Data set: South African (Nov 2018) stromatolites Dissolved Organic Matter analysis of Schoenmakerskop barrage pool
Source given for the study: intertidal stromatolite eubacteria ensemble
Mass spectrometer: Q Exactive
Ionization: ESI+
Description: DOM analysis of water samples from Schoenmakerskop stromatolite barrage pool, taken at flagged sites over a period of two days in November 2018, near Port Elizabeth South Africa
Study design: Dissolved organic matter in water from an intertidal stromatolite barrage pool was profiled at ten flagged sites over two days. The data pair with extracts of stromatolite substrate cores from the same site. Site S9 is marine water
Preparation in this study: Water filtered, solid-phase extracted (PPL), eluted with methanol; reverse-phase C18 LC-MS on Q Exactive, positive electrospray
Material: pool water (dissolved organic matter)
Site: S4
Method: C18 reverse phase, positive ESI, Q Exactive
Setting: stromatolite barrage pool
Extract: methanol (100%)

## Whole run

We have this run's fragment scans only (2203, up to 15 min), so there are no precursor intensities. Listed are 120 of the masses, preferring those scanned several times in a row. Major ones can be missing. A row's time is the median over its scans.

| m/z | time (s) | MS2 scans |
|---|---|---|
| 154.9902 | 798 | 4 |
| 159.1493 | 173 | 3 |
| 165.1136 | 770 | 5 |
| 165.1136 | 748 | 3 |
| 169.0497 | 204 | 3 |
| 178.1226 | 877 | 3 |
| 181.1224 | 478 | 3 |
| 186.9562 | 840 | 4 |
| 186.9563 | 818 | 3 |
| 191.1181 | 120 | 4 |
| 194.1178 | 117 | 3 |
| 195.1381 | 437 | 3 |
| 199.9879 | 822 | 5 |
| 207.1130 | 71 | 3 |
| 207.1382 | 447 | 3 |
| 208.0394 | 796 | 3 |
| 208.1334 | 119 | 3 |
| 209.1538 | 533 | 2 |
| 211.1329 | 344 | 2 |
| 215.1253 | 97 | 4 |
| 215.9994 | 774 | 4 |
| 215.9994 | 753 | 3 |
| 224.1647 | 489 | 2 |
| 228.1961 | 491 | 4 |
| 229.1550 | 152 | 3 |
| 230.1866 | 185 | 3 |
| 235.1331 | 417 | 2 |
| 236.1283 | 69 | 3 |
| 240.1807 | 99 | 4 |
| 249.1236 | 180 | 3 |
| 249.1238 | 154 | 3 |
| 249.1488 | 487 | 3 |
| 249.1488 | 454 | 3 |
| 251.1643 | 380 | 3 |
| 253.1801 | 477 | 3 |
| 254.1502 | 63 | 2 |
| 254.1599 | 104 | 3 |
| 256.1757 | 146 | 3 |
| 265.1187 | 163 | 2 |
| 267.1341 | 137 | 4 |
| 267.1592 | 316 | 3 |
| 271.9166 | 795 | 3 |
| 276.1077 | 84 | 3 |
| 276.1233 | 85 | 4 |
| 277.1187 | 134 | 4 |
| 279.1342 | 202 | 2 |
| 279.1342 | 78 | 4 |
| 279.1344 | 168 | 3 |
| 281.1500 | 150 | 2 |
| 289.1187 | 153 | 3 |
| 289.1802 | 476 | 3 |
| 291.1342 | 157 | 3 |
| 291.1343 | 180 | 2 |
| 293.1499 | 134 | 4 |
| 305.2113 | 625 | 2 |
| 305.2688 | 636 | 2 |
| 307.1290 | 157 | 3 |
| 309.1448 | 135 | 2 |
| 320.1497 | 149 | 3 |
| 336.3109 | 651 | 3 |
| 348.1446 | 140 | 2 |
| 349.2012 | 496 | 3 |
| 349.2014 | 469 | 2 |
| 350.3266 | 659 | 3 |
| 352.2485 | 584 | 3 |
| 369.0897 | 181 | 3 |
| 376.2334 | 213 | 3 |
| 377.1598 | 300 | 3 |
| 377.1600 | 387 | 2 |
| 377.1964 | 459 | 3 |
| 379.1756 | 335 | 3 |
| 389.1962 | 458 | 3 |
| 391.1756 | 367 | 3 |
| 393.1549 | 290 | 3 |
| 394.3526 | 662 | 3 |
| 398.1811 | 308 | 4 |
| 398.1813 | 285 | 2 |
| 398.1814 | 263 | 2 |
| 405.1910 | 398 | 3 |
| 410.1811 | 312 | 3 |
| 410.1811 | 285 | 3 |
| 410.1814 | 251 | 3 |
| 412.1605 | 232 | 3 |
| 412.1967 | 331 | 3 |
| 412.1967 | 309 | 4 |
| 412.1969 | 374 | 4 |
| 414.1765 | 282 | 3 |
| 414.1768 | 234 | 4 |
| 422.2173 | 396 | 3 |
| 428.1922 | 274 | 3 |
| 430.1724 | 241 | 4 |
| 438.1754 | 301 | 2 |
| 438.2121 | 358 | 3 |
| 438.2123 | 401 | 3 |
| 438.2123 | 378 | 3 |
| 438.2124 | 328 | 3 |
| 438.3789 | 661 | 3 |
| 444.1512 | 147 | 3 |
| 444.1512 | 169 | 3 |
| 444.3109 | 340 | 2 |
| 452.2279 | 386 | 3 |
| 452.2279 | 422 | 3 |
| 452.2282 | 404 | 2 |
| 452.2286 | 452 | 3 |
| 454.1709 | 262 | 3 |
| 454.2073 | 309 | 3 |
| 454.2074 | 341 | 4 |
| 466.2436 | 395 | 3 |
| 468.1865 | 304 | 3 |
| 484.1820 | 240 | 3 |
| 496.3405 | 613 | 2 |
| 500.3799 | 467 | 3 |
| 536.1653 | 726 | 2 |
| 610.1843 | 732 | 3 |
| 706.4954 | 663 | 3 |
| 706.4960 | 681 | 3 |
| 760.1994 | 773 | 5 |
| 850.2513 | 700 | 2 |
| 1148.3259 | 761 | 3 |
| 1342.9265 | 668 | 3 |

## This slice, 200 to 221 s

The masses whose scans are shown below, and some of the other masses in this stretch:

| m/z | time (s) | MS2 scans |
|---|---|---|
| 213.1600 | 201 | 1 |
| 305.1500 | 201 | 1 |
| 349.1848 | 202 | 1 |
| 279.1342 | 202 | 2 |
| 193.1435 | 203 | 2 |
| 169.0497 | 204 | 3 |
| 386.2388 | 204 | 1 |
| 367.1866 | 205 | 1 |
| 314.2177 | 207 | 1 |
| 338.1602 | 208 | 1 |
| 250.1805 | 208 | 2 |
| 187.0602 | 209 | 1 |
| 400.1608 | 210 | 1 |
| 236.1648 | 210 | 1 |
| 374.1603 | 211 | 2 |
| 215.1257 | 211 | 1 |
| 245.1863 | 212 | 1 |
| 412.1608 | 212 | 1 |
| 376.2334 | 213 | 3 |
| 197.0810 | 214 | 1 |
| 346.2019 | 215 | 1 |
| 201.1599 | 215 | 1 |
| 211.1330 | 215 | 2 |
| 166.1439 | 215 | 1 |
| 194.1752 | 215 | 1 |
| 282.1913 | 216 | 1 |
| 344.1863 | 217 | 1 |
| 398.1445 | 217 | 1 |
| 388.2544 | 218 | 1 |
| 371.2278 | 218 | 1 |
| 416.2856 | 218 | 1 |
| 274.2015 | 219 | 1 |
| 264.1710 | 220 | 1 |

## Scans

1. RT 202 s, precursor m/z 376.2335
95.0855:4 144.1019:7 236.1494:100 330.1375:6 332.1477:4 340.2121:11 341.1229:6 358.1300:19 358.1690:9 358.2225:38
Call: Tentatively the lipid LDGTS 8:1;O (C18H33NO7, [M+H]+). Confidence 0.62.
Peak formulas, by exact mass:
  95.0855: C7H11+
  144.1019: C7H14NO2+
  236.1494: C10H22NO5+ (loss of C8H12O2)
  340.2121: C18H30NO5+ (loss of 2 H2O)
  358.2225: C18H32NO6+ (loss of H2O)

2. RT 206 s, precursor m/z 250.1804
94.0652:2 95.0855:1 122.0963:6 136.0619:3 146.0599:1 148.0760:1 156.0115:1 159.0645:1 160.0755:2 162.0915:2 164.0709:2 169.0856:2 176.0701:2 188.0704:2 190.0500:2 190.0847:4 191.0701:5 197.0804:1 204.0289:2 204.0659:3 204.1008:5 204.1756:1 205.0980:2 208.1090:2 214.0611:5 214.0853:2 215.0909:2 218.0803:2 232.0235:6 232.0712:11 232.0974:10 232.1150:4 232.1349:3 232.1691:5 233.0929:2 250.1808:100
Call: Ion formula probably C15H24NO2+. This scan alone may not settle the call.

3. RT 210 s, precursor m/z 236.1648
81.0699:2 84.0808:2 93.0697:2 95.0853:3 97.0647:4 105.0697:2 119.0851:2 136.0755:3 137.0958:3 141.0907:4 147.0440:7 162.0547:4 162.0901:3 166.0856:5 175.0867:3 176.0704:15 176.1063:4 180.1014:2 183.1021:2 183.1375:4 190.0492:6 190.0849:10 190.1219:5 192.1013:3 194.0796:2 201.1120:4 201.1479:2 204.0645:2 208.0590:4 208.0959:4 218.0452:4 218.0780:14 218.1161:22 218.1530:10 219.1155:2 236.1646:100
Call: Ion formula probably C14H22NO2+.

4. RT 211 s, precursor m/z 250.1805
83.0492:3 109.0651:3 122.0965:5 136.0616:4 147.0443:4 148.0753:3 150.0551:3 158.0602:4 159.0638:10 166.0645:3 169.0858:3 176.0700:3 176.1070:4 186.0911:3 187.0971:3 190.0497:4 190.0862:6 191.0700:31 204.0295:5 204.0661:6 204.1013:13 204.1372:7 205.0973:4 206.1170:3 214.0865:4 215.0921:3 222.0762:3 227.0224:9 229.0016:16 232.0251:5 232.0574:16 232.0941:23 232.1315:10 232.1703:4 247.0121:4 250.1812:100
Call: Ion formula probably C15H24NO2+. This scan alone may not settle the call.

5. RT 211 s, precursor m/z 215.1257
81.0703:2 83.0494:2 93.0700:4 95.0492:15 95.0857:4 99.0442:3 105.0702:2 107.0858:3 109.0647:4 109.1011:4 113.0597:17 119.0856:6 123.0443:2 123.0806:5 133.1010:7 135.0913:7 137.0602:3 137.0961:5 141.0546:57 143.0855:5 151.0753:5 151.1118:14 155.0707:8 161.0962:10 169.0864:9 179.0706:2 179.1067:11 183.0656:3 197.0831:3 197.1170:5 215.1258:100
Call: Composition C9H20NaO4+; not identified further. Another ion of the same compound would help confirm this.

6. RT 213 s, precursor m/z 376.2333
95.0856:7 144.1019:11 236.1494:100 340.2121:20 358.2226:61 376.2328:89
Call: Tentatively the lipid LDGTS 8:1;O (C18H33NO7, [M+H]+). Confidence 0.66.
Peak formulas, by exact mass:
  95.0856: C7H11+
  144.1019: C7H14NO2+
  236.1494: C10H22NO5+ (loss of C8H12O2)
  340.2121: C18H30NO5+ (loss of 2 H2O)
  358.2226: C18H32NO6+ (loss of H2O)
  376.2328: C18H34NO7+ precursor

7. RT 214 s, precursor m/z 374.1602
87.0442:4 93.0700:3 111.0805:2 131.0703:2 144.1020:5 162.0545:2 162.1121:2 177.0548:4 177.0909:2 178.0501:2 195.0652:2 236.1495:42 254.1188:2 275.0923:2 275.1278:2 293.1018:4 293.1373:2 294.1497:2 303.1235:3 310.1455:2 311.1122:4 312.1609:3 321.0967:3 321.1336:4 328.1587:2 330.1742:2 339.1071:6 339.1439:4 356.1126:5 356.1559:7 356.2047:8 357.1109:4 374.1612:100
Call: Ion formula probably C20H24NO6+. This scan alone may not settle the call.

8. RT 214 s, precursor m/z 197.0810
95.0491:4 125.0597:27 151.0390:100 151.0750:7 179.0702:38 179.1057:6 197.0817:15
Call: [M+H]+ of C10H12O4; best candidate, uncertain: beta-Hydroxypropiovanillone, COc1cc(C(=O)CCO)ccc1O. Confidence 0.59. Likely class: Organooxygen compounds.
Candidates for C10H12O4 [M+H]+, with the chance of each:
  beta-Hydroxypropiovanillone, COc1cc(C(=O)CCO)ccc1O, p=59%
  3-hydroxy-1-(3-hydroxy-4-methoxyphenyl)propan-1-one, COc1ccc(C(=O)CCO)cc1O, p=3%
  not listed, p=38%
Peak formulas, by exact mass:
  95.0491: C6H7O+ (loss of C4H6O3)
  125.0597: C7H9O2+ (loss of C3H4O2)
  151.0390: C8H7O3+ (loss of C2H6O)
  151.0750: C9H11O2+ (loss of CH2O2)
  179.0702: C10H11O3+ (loss of H2O)
  197.0817: C10H13O4+ precursor

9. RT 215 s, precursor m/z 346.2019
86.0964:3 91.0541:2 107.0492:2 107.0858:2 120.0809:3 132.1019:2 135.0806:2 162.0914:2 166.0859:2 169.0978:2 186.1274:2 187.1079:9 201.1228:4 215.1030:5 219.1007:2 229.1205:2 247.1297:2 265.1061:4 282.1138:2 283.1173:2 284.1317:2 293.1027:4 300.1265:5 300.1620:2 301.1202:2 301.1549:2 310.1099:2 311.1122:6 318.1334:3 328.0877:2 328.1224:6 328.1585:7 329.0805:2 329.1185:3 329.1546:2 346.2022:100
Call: Fragments with one fitting formula: 135.0806 C9H11O+, 132.1019 C6H14NO2+, 120.0809 C8H10N+, 107.0858 C8H11+, 107.0492 C7H7O+, 91.0541 C7H7+, 86.0964 C5H12N+.

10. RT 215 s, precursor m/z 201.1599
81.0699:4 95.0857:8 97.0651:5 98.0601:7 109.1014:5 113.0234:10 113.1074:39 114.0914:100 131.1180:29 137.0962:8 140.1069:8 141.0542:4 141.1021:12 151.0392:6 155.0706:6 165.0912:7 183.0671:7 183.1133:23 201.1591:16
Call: Ion formula probably C10H21N2O2+. The call may need more than this one scan. Confidence 0.84.
Peak formulas, by exact mass:
  81.0699: C6H9+ (loss of C4H12N2O2)
  95.0857: C7H11+ (loss of C3H10N2O2)
  97.0651: C6H9O+ (loss of C4H12N2O)
  98.0601: C5H8NO+ (loss of C5H13NO)
  109.1014: C8H13+ (loss of C2H8N2O2)
  113.1074: C6H13N2+ (loss of C4H8O2)
  114.0914: C6H12NO+ (loss of C4H9NO)
  131.1180: C6H15N2O+ (loss of C4H6O)
  137.0962: C9H13O+
  140.1069: C8H14NO+ (loss of C2H7NO)
  141.1021: C7H13N2O+ (loss of C3H8O)
  201.1591: C10H21N2O2+ precursor

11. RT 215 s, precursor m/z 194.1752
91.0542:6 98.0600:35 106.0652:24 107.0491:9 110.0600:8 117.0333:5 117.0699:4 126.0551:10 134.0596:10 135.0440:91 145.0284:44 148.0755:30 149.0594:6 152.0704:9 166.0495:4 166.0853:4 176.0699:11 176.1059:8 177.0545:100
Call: Unassigned.

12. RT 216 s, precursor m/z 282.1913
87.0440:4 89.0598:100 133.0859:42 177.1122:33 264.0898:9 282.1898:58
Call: Likely 18-Crown-6, C1COCCOCCOCCOCCOCCO1 (C12H24O6, [M+NH4]+). Confidence 0.78. Likely class: Organooxygen compounds.
Candidates for C12H24O6 [M+NH4]+, with the chance of each:
  18-Crown-6, C1COCCOCCOCCOCCOCCO1, p=78%
  not listed, p=22%
Peak formulas, by exact mass:
  87.0440: C4H7O2+
  89.0598: C4H9O2+ (loss of C8H19NO4)
  133.0859: C6H13O3+ (loss of C6H15NO3)
  177.1122: C8H17O4+ (loss of C4H11NO2)
  282.1898: C12H28NO6+ precursor

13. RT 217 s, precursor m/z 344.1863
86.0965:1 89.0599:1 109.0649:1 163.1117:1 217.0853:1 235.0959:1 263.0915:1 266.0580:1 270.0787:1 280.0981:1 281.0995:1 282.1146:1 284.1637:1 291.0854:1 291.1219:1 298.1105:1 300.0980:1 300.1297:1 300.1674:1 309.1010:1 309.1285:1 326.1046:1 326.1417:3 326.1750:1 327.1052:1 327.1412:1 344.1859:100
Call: Ion formula probably C20H26NO4+.

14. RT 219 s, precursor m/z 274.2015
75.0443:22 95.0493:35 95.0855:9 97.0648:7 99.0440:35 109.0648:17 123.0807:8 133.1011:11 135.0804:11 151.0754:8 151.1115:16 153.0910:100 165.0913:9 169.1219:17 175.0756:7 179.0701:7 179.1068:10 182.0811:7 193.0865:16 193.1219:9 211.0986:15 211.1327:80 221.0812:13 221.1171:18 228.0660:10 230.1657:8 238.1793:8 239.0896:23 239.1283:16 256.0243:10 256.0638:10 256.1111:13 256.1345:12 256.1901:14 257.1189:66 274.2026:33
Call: Ion formula probably C14H28NO4+. This scan alone may not settle the call.

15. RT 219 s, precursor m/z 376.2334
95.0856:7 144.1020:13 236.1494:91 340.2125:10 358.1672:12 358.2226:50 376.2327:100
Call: Tentatively the lipid LDGTS 8:1;O (C18H33NO7, [M+H]+). Confidence 0.65.
Peak formulas, by exact mass:
  95.0856: C7H11+
  144.1020: C7H14NO2+
  236.1494: C10H22NO5+ (loss of C8H12O2)
  340.2125: C18H30NO5+ (loss of 2 H2O)
  358.2226: C18H32NO6+ (loss of H2O)
  376.2327: C18H34NO7+ precursor

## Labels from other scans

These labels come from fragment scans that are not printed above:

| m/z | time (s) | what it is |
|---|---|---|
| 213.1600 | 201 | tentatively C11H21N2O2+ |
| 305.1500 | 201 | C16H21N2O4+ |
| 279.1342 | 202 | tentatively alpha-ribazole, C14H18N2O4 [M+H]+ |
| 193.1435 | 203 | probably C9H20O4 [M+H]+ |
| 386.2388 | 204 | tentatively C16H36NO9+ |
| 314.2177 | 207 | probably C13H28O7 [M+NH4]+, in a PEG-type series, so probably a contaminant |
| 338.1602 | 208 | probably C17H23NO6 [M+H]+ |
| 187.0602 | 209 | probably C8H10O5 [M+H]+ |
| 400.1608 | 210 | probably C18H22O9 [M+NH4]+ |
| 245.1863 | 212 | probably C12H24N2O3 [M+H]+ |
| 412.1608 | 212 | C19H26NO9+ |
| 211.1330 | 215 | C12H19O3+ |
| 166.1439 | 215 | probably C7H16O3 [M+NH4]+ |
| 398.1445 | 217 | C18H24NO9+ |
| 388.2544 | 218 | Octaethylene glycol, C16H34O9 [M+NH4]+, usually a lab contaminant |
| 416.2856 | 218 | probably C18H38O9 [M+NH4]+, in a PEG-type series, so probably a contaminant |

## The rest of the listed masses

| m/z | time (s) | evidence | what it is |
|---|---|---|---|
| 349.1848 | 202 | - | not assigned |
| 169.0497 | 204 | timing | probably [M+H-H2O]+ of the molecule that gives 187.0602 (C8H10O5) |
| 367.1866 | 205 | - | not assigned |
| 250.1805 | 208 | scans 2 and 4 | tentatively C15H24NO2+ |
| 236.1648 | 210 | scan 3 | tentatively C14H22NO2+ |
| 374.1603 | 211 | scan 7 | tentatively C20H24NO6+ |
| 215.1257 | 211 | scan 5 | probably C9H20NaO4+ |
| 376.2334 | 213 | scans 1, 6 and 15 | tentatively LDGTS 8:1;O, C18H33NO7 [M+H]+ |
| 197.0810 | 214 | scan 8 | tentatively beta-Hydroxypropiovanillone, C10H12O4 [M+H]+ |
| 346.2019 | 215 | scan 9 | not assigned |
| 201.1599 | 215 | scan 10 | tentatively C10H21N2O2+ |
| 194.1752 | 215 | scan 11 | not assigned |
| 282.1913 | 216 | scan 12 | likely 18-Crown-6, C12H24O6 [M+NH4]+, usually a lab contaminant |
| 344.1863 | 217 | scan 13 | tentatively C20H26NO4+ |
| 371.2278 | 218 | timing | probably [M+H]+ of the molecule that gives 388.2544 (Octaethylene glycol), usually a lab contaminant |
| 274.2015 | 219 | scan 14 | tentatively C14H28NO4+ |
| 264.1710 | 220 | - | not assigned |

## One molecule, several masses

- At 209 s, 2 masses probably come from one molecule, C8H10O5: 187.0602 [M+H]+ and 169.0497 [M+H-H2O]+.
- At 218 s, 2 masses probably come from one molecule, Octaethylene glycol (C16H34O9), usually a lab contaminant: 388.2544 [M+NH4]+ and 371.2278 [M+H]+.